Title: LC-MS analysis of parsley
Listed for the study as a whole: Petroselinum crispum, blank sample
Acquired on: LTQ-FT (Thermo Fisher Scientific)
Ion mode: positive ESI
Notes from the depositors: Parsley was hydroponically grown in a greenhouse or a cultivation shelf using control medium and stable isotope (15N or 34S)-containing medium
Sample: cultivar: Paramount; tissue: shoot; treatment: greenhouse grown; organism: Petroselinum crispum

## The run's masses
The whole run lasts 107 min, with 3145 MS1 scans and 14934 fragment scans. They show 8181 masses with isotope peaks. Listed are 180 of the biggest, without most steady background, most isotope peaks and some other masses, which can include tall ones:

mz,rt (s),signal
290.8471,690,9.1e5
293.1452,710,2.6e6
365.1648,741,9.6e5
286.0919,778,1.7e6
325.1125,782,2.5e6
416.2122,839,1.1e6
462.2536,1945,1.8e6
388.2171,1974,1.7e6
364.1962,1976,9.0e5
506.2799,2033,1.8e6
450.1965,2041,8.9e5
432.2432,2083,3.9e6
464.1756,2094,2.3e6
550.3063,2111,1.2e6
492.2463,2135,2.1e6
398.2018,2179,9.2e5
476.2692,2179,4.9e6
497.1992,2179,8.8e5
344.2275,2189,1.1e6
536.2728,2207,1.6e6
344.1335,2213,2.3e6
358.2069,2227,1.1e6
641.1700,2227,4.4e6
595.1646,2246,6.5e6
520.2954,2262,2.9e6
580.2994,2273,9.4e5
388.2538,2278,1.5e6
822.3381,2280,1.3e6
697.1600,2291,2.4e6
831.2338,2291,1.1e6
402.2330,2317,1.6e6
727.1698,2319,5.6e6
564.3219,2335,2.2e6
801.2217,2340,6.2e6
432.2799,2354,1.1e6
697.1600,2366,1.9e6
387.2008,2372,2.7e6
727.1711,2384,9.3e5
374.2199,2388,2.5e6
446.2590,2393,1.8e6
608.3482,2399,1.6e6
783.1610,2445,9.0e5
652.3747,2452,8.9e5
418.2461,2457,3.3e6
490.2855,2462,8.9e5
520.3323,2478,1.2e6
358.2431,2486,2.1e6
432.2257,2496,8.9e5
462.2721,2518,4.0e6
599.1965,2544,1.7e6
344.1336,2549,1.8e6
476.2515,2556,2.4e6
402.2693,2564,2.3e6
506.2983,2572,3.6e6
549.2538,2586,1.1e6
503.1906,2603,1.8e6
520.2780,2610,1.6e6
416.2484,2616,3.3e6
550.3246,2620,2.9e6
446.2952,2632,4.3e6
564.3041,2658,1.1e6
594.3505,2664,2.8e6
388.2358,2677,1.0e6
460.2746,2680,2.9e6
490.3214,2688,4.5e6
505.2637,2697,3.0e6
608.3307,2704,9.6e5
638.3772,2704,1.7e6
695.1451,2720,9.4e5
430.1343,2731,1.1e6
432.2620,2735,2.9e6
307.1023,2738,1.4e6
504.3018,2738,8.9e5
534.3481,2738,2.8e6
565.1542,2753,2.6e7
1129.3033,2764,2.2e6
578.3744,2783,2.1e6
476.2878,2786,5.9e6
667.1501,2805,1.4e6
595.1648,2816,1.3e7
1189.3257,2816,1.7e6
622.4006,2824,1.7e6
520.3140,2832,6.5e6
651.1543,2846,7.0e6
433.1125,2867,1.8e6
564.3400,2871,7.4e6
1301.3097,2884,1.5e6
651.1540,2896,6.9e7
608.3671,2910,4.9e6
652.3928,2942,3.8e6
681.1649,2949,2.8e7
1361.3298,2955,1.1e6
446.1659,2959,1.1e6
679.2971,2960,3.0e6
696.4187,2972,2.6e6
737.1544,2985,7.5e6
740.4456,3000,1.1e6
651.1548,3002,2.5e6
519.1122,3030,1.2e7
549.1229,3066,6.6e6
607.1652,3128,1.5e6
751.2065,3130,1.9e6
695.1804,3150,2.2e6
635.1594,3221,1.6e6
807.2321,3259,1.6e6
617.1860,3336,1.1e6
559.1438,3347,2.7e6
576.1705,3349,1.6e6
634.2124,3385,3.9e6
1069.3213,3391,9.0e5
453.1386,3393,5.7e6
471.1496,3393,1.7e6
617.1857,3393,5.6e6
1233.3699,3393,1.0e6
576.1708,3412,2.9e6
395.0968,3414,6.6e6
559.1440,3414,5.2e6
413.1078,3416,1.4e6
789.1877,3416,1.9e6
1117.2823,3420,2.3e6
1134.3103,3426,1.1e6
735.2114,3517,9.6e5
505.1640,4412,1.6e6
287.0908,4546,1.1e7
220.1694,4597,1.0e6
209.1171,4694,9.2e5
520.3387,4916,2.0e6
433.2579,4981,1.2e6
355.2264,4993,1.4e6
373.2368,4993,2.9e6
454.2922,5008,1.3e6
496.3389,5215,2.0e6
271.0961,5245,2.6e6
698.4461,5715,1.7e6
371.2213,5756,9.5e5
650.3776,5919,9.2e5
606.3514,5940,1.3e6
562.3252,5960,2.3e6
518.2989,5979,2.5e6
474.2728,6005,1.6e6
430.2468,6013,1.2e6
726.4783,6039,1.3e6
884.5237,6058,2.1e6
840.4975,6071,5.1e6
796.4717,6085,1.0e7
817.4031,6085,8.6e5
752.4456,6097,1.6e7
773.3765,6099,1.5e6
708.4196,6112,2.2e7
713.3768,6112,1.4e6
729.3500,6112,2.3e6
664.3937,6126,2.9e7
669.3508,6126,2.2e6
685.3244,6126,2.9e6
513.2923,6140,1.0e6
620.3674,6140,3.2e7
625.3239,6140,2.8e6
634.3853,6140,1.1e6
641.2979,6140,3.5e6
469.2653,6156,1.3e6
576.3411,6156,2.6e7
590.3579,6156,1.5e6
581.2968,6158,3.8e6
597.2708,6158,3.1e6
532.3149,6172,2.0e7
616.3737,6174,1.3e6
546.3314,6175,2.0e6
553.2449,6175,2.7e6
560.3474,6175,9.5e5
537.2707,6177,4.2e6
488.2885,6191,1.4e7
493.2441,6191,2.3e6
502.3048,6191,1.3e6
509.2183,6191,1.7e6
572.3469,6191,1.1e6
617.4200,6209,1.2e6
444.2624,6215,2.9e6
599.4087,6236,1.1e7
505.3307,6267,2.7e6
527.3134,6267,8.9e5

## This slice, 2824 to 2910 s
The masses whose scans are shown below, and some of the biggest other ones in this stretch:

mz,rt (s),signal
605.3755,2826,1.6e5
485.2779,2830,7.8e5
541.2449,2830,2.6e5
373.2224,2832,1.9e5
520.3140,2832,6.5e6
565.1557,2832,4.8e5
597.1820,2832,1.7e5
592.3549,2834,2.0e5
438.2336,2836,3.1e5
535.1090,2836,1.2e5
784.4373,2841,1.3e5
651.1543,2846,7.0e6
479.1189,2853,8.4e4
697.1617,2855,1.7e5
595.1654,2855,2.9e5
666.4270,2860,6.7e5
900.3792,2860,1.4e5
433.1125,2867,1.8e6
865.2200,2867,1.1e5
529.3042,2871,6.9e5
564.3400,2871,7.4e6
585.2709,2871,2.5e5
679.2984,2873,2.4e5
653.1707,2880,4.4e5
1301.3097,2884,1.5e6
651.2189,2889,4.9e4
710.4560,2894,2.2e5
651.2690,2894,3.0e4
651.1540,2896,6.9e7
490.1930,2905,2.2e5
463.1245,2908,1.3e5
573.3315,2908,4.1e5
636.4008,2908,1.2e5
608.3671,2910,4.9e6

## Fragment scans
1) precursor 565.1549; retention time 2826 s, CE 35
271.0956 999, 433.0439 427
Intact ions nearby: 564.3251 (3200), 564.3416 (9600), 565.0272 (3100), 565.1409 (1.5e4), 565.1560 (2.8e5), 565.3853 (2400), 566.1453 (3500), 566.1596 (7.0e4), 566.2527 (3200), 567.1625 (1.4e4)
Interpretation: Ion formula C26H29O14+; adduct and structure open.
Peak assignments:
271.0956: C16H15O4+

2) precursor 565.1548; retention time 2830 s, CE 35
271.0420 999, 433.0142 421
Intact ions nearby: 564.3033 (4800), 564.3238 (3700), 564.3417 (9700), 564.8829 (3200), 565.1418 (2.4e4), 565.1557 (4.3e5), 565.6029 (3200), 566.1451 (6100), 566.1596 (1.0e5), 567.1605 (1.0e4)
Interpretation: Tentative composition C26H29O14+. A better scan would help confirm this. Some main peaks are unassigned, so the spectrum may be mixed.

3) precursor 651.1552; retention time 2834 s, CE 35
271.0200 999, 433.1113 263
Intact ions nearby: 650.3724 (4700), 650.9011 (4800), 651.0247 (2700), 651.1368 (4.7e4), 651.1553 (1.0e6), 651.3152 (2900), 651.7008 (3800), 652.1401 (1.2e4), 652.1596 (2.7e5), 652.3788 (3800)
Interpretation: Ion formula C29H31O17+; adduct and structure open. A better scan would help confirm this. Some main peaks are unassigned, so the spectrum may be mixed.

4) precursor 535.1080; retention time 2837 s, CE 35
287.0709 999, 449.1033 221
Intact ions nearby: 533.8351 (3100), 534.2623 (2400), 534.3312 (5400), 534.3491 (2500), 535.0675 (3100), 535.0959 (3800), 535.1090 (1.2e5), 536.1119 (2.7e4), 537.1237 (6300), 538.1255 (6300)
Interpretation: Tentative composition C24H23O14+.
Peak assignments:
287.0709: C19H11O3+

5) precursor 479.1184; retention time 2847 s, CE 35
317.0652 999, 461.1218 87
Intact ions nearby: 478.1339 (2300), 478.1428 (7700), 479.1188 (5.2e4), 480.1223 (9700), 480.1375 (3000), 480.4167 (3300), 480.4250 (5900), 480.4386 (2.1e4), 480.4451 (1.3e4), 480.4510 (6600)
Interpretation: Ion formula C22H23O12+; adduct and structure open. Likely class: Flavonoids.
Peak assignments:
317.0652: C16H13O7+

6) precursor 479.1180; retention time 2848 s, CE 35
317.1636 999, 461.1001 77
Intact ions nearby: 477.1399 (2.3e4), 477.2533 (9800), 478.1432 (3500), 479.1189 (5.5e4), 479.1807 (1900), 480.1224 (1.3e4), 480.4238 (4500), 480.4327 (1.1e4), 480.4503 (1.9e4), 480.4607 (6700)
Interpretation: Ion formula C22H23O12+; adduct and structure open. A better scan would help confirm this. Some main peaks are unassigned, so the spectrum may be mixed.

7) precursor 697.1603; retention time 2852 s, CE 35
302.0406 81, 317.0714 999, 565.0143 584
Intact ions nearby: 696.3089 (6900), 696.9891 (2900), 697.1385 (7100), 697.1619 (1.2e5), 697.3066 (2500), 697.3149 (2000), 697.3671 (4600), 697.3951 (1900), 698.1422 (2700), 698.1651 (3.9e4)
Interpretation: Tentative composition C30H33O19+.
Peak assignments:
317.0714: C9H17O12+

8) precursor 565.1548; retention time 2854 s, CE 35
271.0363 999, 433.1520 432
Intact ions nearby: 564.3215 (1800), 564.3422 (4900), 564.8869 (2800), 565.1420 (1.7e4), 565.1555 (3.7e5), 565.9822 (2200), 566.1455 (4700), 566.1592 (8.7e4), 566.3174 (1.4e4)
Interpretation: Ion formula C26H29O14+; adduct and structure open. A better scan would help confirm this.

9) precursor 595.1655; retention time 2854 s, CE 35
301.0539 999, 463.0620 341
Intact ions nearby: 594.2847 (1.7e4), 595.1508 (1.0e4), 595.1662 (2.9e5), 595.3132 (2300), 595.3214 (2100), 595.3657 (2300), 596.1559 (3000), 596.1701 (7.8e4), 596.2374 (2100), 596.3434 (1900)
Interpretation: Ion formula C27H31O15+; adduct and structure open. A better scan would help confirm this.

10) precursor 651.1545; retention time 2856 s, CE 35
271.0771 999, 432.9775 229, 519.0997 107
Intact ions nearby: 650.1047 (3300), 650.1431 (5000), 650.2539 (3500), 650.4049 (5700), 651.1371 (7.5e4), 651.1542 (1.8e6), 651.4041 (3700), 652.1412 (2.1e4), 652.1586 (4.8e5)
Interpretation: Tentative composition C29H31O17+. A better scan would help confirm this.

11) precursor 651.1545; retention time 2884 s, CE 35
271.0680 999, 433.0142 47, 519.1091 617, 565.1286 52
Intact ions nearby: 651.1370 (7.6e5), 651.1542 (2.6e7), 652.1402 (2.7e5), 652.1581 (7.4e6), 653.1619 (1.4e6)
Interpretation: Ion formula C29H31O17+; adduct and structure open. A better scan would help confirm this.

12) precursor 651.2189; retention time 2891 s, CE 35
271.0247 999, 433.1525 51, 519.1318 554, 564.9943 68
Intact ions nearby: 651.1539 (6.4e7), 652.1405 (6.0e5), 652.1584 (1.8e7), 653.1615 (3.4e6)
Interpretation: Candidate ion formulas, none certain: C33H35N2O12+, score 0.24. The spectrum may be mixed.

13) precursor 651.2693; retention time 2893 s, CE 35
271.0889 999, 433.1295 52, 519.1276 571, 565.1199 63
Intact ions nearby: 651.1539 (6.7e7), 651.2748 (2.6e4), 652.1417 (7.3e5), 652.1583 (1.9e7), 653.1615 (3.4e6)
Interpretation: Candidate ion formulas, none certain: C39H40FN2O4S+, score 0.45. The spectrum may be mixed.

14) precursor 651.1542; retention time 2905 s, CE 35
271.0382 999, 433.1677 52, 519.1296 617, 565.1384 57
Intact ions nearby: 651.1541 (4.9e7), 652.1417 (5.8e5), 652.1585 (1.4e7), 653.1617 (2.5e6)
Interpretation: Ion formula C29H31O17+; adduct and structure open. A better scan would help confirm this.
Peak assignments:
519.1296: C28H23O10+

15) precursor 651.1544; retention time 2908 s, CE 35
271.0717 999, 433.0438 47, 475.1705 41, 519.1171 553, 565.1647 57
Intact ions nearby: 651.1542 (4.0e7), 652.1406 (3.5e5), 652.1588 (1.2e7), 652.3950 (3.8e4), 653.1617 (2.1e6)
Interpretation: Ion formula C29H31O17+; adduct and structure open. A better scan would help confirm this. Some main peaks are unassigned, so the spectrum may be mixed.

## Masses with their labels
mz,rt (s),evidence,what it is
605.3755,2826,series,"probably an ethoxylated polymer, one of a series 44.026 Da apart in neutral mass"
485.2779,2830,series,"probably an ethoxylated polymer, one of a series 44.026 Da apart in neutral mass"
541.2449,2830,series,"probably an ethoxylated polymer, one of a series 44.026 Da apart in neutral mass"
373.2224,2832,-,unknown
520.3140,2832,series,"probably an ethoxylated polymer, one of a series 44.026 Da apart in neutral mass"
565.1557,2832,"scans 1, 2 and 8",C26H29O14+
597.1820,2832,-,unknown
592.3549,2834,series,"probably an ethoxylated polymer, one of a series 44.026 Da apart in neutral mass"
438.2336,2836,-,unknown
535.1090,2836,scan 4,tentatively C24H23O14+
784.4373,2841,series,"probably an ethoxylated polymer, one of a series 44.026 Da apart in neutral mass"
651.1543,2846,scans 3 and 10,probably C29H31O17+ (the spectrum may be mixed)
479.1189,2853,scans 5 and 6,C22H23O12+
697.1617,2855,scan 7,tentatively C30H33O19+
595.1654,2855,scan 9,probably C27H31O15+
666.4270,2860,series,"probably an ethoxylated polymer, one of a series 44.026 Da apart in neutral mass"
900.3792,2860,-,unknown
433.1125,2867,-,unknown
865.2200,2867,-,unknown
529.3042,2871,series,"probably an ethoxylated polymer, one of a series 44.026 Da apart in neutral mass"
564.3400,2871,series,"probably an ethoxylated polymer, one of a series 44.026 Da apart in neutral mass"
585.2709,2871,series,"probably an ethoxylated polymer, one of a series 44.026 Da apart in neutral mass"
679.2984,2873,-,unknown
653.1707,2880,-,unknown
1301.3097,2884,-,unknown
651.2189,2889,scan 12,unknown
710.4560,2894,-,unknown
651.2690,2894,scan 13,unknown
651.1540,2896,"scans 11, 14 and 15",probably C29H31O17+
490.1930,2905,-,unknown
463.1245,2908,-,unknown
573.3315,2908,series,"probably an ethoxylated polymer, one of a series 44.026 Da apart in neutral mass"
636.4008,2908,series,"probably an ethoxylated polymer, one of a series 44.026 Da apart in neutral mass"
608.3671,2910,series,"probably an ethoxylated polymer, one of a series 44.026 Da apart in neutral mass"